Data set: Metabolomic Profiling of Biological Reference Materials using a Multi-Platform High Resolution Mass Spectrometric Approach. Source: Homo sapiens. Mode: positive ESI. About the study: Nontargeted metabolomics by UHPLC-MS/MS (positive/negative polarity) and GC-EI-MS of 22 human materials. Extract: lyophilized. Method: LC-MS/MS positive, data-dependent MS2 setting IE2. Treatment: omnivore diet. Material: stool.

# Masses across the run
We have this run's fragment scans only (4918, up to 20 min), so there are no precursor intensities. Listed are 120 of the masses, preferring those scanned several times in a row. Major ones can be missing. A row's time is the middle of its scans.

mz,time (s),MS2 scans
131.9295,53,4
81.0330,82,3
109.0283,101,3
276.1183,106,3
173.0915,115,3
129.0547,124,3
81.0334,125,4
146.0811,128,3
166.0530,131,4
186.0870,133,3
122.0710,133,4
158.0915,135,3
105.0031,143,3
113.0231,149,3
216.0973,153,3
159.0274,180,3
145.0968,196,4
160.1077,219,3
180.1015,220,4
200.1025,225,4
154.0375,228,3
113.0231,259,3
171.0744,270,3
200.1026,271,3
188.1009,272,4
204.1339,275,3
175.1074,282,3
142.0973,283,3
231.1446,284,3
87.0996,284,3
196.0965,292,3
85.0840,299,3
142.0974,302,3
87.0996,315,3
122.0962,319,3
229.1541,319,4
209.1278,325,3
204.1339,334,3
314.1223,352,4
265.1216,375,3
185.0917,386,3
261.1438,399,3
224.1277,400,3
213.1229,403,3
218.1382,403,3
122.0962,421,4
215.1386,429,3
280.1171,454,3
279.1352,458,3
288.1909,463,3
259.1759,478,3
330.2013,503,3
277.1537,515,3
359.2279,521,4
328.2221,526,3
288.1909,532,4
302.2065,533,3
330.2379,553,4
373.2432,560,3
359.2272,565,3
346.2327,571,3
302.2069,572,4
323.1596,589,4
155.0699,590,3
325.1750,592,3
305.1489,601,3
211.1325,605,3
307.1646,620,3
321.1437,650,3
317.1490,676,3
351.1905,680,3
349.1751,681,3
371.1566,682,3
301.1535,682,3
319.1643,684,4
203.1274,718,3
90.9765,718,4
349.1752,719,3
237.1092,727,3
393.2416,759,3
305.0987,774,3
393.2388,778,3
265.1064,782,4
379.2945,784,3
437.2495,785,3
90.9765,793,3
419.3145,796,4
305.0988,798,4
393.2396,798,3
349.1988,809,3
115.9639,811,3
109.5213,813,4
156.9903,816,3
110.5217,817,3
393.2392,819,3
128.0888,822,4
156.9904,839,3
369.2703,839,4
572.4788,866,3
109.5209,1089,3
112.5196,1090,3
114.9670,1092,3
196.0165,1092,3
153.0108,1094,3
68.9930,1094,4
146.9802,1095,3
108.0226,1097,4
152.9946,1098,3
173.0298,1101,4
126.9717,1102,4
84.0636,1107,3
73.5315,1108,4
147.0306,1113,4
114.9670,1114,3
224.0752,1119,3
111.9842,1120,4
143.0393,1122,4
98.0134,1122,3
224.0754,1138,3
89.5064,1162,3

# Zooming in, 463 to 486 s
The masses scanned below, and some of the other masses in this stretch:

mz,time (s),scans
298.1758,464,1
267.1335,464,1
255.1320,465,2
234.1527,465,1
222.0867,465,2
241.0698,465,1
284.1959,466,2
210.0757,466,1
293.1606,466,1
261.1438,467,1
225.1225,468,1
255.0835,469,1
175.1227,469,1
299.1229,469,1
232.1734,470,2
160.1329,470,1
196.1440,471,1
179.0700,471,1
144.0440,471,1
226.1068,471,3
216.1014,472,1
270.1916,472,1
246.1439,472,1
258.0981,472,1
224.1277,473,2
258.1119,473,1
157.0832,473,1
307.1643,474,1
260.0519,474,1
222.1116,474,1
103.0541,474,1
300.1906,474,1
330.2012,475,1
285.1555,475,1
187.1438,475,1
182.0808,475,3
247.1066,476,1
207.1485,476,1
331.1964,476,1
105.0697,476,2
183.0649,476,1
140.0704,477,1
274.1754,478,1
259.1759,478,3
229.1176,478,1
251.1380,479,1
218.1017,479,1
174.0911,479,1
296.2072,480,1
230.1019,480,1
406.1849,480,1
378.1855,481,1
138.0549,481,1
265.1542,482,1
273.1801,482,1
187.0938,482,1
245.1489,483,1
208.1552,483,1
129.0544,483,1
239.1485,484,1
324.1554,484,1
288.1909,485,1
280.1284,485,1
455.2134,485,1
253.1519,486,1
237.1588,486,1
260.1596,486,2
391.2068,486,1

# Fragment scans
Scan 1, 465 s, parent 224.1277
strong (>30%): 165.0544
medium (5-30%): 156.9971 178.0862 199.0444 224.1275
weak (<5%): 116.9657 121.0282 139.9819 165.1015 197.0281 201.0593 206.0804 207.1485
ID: Ion formula C12H18NO3+; adduct and structure open.
Assigned peaks:
- 165.0544 C9H9O3+
- 178.0862 C10H12NO2+
- 224.1275 C12H18NO3+ precursor

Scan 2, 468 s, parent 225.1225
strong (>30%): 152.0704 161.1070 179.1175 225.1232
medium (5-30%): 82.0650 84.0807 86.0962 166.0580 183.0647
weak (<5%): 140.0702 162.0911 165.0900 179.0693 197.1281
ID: Ion formula C11H17N2O3+; adduct and structure open.
Assigned peaks:
- 82.0650 C5H8N+
- 84.0807 C5H10N+
- 86.0962 C5H12N+
- 152.0704 C8H10NO2+
- 161.1070 C10H13N2+
- 179.1175 C10H15N2O+
- 197.1281 C10H17N2O2+
- 225.1232 C11H17N2O3+ precursor

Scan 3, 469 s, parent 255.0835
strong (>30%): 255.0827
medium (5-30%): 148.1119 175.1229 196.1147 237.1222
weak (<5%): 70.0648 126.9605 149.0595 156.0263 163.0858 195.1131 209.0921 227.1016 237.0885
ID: By mass alone: 70.0648 C4H8N+. Often a marker: 70.0648 (proline immonium); isomers are possible. No formula scored well. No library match.

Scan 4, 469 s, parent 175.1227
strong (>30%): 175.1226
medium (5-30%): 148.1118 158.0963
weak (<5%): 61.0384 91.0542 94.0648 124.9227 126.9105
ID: Ion formula C11H15N2+; adduct and structure open. May be an in-source fragment.
Assigned peaks:
- 91.0542 C7H7+
- 94.0648 C6H8N+
- 148.1118 C10H14N+
- 158.0963 C11H12N+
- 175.1226 C11H15N2+ precursor

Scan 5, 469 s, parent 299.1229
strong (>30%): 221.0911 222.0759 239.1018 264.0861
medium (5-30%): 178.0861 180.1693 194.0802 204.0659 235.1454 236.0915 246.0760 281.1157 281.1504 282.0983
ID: Ion formula C13H19N2O6+; adduct and structure open.
Assigned peaks:
- 178.0861 C10H12NO2+
- 194.0802 C10H12NO3+
- 204.0659 C11H10NO3+
- 221.0911 C11H13N2O3+
- 222.0759 C11H12NO4+
- 236.0915 C12H14NO4+
- 239.1018 C11H15N2O4+
- 246.0760 C13H12NO4+
- 264.0861 C13H14NO5+

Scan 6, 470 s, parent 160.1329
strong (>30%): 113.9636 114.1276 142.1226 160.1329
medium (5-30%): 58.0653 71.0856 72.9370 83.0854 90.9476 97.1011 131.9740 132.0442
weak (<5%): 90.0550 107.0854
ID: Ion formula C8H18NO2+; adduct and structure open.
Assigned peaks:
- 58.0653 C3H8N+
- 71.0856 C5H11+
- 83.0854 C6H11+
- 90.0550 C3H8NO2+
- 97.1011 C7H13+
- 107.0854 C8H11+
- 114.1276 C7H16N+
- 142.1226 C8H16NO+
- 160.1329 C8H18NO2+ precursor

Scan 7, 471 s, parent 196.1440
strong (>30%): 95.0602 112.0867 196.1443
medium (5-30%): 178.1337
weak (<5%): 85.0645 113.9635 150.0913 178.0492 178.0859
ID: C10H18N3O+; most likely C10H17N3O as [M+H]+. No structure assigned. Likely class: Fatty Acyls.
Assigned peaks:
- 95.0602 C5H7N2+
- 112.0867 C5H10N3+
- 178.1337 C10H16N3+
- 196.1443 C10H18N3O+ precursor

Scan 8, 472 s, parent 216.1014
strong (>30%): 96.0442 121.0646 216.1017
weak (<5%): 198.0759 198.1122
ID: Ion formula C13H14NO2+; adduct and structure open.
Assigned peaks:
- 96.0442 C5H6NO+
- 121.0646 C8H9O+
- 216.1017 C13H14NO2+ precursor

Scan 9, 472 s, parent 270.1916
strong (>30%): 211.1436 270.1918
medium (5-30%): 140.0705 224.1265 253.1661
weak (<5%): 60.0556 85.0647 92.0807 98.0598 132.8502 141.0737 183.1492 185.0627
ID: C12H24N5O2+; most likely C12H23N5O2 as [M+H]+. No structure assigned. Likely class: Carboxylic acids and derivatives.
Assigned peaks:
- 140.0705 C7H10NO2+
- 183.1492 C10H19N2O+
- 211.1436 C11H19N2O2+
- 224.1265 C10H16N4O2+•
- 253.1661 C12H21N4O2+
- 270.1918 C12H24N5O2+ precursor
Candidates for C12H23N5O2 [M+H]+, with the chance of each:
- cyclo(L-Leu-Arg), CC(C)CC1NC(=O)C(CCCNC(=N)N)NC1=O (45%)
- CCC(C)C1NC(=O)C(CCCNC(=N)N)NC1=O (in silico) (4%)
- none of these (51%)

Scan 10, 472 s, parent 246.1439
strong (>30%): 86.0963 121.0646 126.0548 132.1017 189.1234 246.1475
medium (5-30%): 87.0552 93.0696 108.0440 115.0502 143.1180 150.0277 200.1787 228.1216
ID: C10H20N3O4+; most likely C10H19N3O4 as [M+H]+. No structure assigned.
Assigned peaks:
- 86.0963 C5H12N+
- 87.0552 C3H7N2O+
- 93.0696 C7H9+
- 108.0440 C6H6NO+
- 115.0502 C4H7N2O2+
- 121.0646 C8H9O+
- 126.0548 C6H8NO2+
- 132.1017 C6H14NO2+
- 143.1180 C7H15N2O+
- 189.1234 C8H17N2O3+

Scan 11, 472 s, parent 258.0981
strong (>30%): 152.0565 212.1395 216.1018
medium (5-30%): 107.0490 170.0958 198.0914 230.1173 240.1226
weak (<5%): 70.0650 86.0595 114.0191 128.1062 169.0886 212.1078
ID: By mass alone: 107.0490 C7H7O+. No formula scored well. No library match.

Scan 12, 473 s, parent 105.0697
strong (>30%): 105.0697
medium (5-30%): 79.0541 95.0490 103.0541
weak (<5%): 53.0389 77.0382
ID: Ion formula C8H9+; adduct and structure open.
Assigned peaks:
- 53.0389 C4H5+
- 77.0382 C6H5+
- 79.0541 C6H7+
- 105.0697 C8H9+ precursor

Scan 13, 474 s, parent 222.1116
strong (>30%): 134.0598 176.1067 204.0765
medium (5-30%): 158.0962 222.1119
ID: C12H16NO3+; most likely C12H15NO3 as [M+H]+. No structure assigned.
Assigned peaks:
- 134.0598 C8H8NO+
- 158.0962 C11H12N+
- 176.1067 C11H14NO+
- 222.1119 C12H16NO3+ precursor

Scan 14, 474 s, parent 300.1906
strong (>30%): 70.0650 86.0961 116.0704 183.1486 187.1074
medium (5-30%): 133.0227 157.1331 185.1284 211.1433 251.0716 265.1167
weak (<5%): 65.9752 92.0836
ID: [M+H]+ of C14H25N3O4; a weak lead is Leu-Ala-Pro, CC(C)CC(N)C(=O)NC(C)C(=O)N1CCCC1C(=O)O or something close to it.
Assigned peaks:
- 70.0650 C4H8N+
- 86.0961 C5H12N+
- 116.0704 C5H10NO2+
- 157.1331 C8H17N2O+
- 183.1486 C10H19N2O+
- 185.1284 C9H17N2O2+
- 187.1074 C8H15N2O3+
- 211.1433 C11H19N2O2+
Candidates for C14H25N3O4 [M+H]+, with the chance of each:
- Leu-Ala-Pro, CC(C)CC(N)C(=O)NC(C)C(=O)N1CCCC1C(=O)O (8%)
- Ile-Ala-Pro, CCC(C)C(N)C(=O)NC(C)C(=O)N1CCCC1C(=O)O (5%)
- none of these (87%)

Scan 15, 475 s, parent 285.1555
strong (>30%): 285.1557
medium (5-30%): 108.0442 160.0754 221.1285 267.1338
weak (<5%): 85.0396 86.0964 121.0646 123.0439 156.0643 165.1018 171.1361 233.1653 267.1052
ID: By mass alone: 165.1018 C9H13N2O+, 123.0439 C7H7O2+, 121.0646 C8H9O+, 108.0442 C6H6NO+, 86.0964 C5H12N+, 85.0396 C3H5N2O+. No formula scored well. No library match.

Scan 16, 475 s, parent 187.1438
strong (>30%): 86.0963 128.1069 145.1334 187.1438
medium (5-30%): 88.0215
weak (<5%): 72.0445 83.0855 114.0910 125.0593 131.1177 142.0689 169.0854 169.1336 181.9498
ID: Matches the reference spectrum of N-(5-acetamidopentyl)acetamide. Formula C9H18N2O2, ion [M+H]+, structure CC(=O)NCCCCCNC(C)=O.
Assigned peaks:
- 72.0445 C3H6NO+
- 86.0963 C5H12N+
- 128.1069 C7H14NO+ (piece *CCCCCNC(C)=O)
- 145.1334 C7H17N2O+
- 169.1336 C9H17N2O+
- 187.1438 C9H19N2O2+ precursor

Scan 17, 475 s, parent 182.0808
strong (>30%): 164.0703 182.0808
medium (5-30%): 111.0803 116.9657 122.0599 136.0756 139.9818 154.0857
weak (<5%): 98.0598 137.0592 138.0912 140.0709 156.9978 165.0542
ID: Ion formula C9H12NO3+; adduct and structure open.
Assigned peaks:
- 98.0598 C5H8NO+
- 111.0803 C7H11O+
- 122.0599 C7H8NO+
- 136.0756 C8H10NO+
- 137.0592 C8H9O2+
- 138.0912 C8H12NO+
- 140.0709 C7H10NO2+
- 154.0857 C8H12NO2+
- 164.0703 C9H10NO2+
- 165.0542 C9H9O3+
- 182.0808 C9H12NO3+ precursor

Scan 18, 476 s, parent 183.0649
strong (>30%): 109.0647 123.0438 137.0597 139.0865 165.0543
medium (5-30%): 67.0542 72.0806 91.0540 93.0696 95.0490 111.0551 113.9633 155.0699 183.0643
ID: Ion formula C9H11O4+; adduct and structure open.
Assigned peaks:
- 67.0542 C5H7+
- 91.0540 C7H7+
- 93.0696 C7H9+
- 95.0490 C6H7O+
- 109.0647 C7H9O+
- 123.0438 C7H7O2+
- 137.0597 C8H9O2+
- 155.0699 C8H11O3+
- 165.0543 C9H9O3+
- 183.0643 C9H11O4+ precursor

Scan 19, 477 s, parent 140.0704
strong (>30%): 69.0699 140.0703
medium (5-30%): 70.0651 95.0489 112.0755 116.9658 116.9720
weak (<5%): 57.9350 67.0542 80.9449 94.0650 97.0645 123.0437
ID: Ion formula C7H10NO2+; adduct and structure open.
Assigned peaks:
- 69.0699 C5H9+
- 70.0651 C4H8N+
- 95.0489 C6H7O+
- 97.0645 C6H9O+
- 112.0755 C6H10NO+
- 140.0703 C7H10NO2+ precursor

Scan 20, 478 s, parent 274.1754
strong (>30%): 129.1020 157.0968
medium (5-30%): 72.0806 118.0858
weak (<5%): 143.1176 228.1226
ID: C12H24N3O4+; most likely C12H23N3O4 as [M+H]+. No structure assigned.
Assigned peaks:
- 72.0806 C4H10N+
- 118.0858 C5H12NO2+
- 129.1020 C6H13N2O+
- 157.0968 C7H13N2O2+
Candidates for C12H23N3O4 [M+H]+, with the chance of each:
- Gly-Val-Val, CC(C)C(NC(=O)C(NC(=O)CN)C(C)C)C(=O)O (45%)
- Val-Gly-Val, CC(C)C(N)C(=O)NCC(=O)NC(C(=O)O)C(C)C (5%)
- none of these (50%)

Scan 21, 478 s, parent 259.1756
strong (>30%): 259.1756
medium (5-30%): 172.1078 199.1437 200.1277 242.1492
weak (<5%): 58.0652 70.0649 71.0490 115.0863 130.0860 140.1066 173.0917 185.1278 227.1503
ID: C11H23N4O3+; most likely C11H22N4O3 as [M+H]+. No structure assigned.
Assigned peaks:
- 58.0652 C3H8N+
- 70.0649 C4H8N+
- 71.0490 C4H7O+
- 115.0863 C5H11N2O+
- 130.0860 C6H12NO2+
- 140.1066 C8H14NO+
- 172.1078 C7H14N3O2+
- 173.0917 C7H13N2O3+
- 185.1278 C9H17N2O2+
- 199.1437 C10H19N2O2+
- 200.1277 C10H18NO3+
- 227.1503 C10H19N4O2+
- 242.1492 C11H20N3O3+
- 259.1756 C11H23N4O3+ precursor
Candidates for C11H22N4O3 [M+H]+, with the chance of each:
- CCCC(=O)NC(CCCN=C(N)N)C(=O)OC (39%)
- none of these (61%)

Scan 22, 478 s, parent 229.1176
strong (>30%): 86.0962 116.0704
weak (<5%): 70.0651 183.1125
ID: Ion formula C10H17N2O4+; adduct and structure open.
Assigned peaks:
- 70.0651 C4H8N+
- 86.0962 C5H12N+
- 116.0704 C5H10NO2+

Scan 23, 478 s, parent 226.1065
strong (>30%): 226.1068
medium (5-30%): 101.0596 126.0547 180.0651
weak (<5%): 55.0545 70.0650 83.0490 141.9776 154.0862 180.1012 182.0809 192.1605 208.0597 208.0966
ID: Tentative composition C11H16NO4+.
Assigned peaks:
- 55.0545 C4H7+
- 70.0650 C4H8N+
- 83.0490 C5H7O+
- 101.0596 C5H9O2+
- 126.0547 C6H8NO2+
- 154.0862 C8H12NO2+
- 180.0651 C9H10NO3+
- 180.1012 C10H14NO2+
- 182.0809 C9H12NO3+
- 208.0966 C11H14NO3+
- 226.1068 C11H16NO4+ precursor
Candidates for C11H15NO4 [M+H]+, with the chance of each:
- 5-(3-hydroxy-2-methyl-4-oxo-1-pyridinyl)pentanoic acid, Cc1c(O)c(=O)ccn1CCCCC(=O)O (35%)
- none of these (65%)

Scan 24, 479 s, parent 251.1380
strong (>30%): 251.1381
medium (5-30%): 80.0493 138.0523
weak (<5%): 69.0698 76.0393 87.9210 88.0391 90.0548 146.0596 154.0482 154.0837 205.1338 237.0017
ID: Ion formula C13H19N2O3+; adduct and structure open.
Assigned peaks:
- 69.0698 C5H9+
- 76.0393 C2H6NO2+
- 80.0493 C5H6N+
- 88.0391 C3H6NO2+
- 90.0548 C3H8NO2+
- 146.0596 C9H8NO+
- 205.1338 C12H17N2O+
- 251.1381 C13H19N2O3+ precursor
Candidates for C13H19N2O3 [M]+, with the chance of each:
- O=C(O)CNC(=O)CCCCC[n+]1ccccc1 (in silico) (17%)
- none of these (83%)

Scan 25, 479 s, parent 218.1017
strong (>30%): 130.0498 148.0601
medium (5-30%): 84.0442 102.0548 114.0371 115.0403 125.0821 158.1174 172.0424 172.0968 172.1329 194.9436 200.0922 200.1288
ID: C9H16NO5+; most likely C9H15NO5 as [M+H]+. No structure assigned.
Assigned peaks:
- 84.0442 C4H6NO+
- 102.0548 C4H8NO2+
- 130.0498 C5H8NO3+
- 148.0601 C5H10NO4+
- 172.0968 C8H14NO3+
- 200.0922 C9H14NO4+
Candidates for C9H15NO5 [M+H]+, with the chance of each:
- 2-(butanoylamino)pentanedioic acid, CCCC(=O)NC(CCC(=O)O)C(=O)O (19%)
- none of these (81%)

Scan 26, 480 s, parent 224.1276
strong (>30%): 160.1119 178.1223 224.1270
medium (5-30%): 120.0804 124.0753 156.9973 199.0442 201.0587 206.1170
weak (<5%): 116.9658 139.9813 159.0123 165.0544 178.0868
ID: Level 3: C12H17NO3 | [M+H]+ | CC(O)CNC(Cc1ccccc1)C(=O)O or isomer.
Assigned peaks:
- 120.0804 C8H10N+
- 160.1119 C11H14N+
- 178.1223 C11H16NO+
- 206.1170 C12H16NO2+
- 224.1270 C12H18NO3+ precursor

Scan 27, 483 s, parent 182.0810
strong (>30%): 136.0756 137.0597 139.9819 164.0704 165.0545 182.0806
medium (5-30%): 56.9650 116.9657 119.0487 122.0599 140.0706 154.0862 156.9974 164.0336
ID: C9H12NO3+; most likely C9H11NO3 as [M+H]+. No structure assigned.
Assigned peaks:
- 119.0487 C8H7O+
- 122.0599 C7H8NO+
- 136.0756 C8H10NO+
- 137.0597 C8H9O2+
- 140.0706 C7H10NO2+
- 154.0862 C8H12NO2+
- 164.0704 C9H10NO2+
- 165.0545 C9H9O3+
- 182.0806 C9H12NO3+ precursor
Candidates for C9H11NO3 [M+H]+, with the chance of each:
- Tyrosine, NC(Cc1ccc(O)cc1)C(=O)O (19%)
- none of these (81%)

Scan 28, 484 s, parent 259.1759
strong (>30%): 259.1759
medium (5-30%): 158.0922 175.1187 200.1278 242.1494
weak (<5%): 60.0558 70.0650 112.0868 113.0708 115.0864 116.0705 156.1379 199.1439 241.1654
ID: Level 2: Arg-C5:0 | C11H22N4O3 | [M+H]+ | CCCCC(=O)NC(CCCNC(=N)N)C(=O)O No standard was run, so an isomer is possible.
Assigned peaks:
- 70.0650 C4H8N+
- 112.0868 C5H10N3+
- 113.0708 C5H9N2O+
- 115.0864 C5H11N2O+
- 116.0705 C5H10NO2+
- 156.1379 C9H18NO+
- 158.0922 C6H12N3O2+ (piece *C(CCCNC(=N)N)C(=O)O)
- 175.1187 C6H15N4O2+ (piece *NC(CCCNC(=N)N)C(=O)O)
- 199.1439 C10H19N2O2+
- 200.1278 C10H18NO3+ (piece *CCCC(NC(=O)CCCC)C(=O)O)
- 241.1654 C11H21N4O2+
- 242.1494 C11H20N3O3+
- 259.1759 C11H23N4O3+ precursor

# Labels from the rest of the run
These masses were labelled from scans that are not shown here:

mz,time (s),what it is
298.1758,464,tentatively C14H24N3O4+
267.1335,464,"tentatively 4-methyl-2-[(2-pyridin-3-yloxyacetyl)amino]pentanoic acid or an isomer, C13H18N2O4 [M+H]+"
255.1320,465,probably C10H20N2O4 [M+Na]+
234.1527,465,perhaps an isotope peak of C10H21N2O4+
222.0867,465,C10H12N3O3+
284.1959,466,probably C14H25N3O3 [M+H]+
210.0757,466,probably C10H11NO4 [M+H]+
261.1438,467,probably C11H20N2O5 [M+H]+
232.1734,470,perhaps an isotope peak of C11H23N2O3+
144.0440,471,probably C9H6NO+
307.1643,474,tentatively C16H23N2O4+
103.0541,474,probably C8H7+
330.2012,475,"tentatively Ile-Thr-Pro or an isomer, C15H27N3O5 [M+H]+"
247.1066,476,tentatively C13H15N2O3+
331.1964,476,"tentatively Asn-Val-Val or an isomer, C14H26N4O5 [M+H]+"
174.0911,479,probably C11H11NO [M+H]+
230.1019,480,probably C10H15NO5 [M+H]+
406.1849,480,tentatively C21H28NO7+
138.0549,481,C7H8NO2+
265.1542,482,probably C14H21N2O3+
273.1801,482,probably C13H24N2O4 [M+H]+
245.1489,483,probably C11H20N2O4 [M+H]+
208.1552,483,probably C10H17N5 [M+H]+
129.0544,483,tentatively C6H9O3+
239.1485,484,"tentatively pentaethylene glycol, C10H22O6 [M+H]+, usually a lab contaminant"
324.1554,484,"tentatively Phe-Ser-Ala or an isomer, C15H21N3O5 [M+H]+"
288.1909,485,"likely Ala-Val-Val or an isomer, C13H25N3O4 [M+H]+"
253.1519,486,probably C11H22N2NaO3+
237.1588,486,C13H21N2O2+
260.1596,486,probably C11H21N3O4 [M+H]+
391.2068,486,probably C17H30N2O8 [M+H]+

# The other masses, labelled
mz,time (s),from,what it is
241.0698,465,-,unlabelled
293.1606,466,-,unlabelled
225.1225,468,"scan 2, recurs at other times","C11H17N2O3+ (perhaps background, or a peak's tail)"
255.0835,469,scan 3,unlabelled
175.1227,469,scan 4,C11H15N2+
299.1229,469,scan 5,C13H19N2O6+
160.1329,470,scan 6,C8H18NO2+
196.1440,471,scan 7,probably C10H17N3O [M+H]+
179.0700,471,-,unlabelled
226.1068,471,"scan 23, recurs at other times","tentatively C11H16NO4+ (perhaps background, or a peak's tail)"
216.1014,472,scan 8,C13H14NO2+
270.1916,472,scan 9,probably C12H23N5O2 [M+H]+
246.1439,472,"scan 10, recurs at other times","probably C10H19N3O4 [M+H]+ (perhaps background, or a peak's tail)"
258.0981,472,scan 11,unlabelled
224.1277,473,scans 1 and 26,"tentatively CC(O)CNC(Cc1ccccc1)C(=O)O or an isomer, C12H17NO3 [M+H]+"
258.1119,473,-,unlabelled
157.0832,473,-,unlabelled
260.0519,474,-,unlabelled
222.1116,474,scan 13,probably C12H15NO3 [M+H]+
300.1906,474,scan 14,"tentatively Leu-Ala-Pro or an isomer, C14H25N3O4 [M+H]+"
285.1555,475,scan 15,unlabelled
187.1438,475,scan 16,"putatively N-(5-acetamidopentyl)acetamide, C9H18N2O2 [M+H]+"
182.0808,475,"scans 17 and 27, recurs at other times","probably C9H11NO3 [M+H]+ (perhaps background, or a peak's tail)"
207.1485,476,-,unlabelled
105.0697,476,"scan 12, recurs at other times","C8H9+ (perhaps background, or a peak's tail)"
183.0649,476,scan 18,C9H11O4+
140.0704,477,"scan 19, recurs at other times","C7H10NO2+ (perhaps background, or a peak's tail)"
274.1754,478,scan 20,probably C12H23N3O4 [M+H]+
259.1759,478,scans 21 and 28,"putatively Arg-C5:0, C11H22N4O3 [M+H]+"
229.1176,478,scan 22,C10H17N2O4+
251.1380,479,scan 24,C13H19N2O3+
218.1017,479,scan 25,probably C9H15NO5 [M+H]+
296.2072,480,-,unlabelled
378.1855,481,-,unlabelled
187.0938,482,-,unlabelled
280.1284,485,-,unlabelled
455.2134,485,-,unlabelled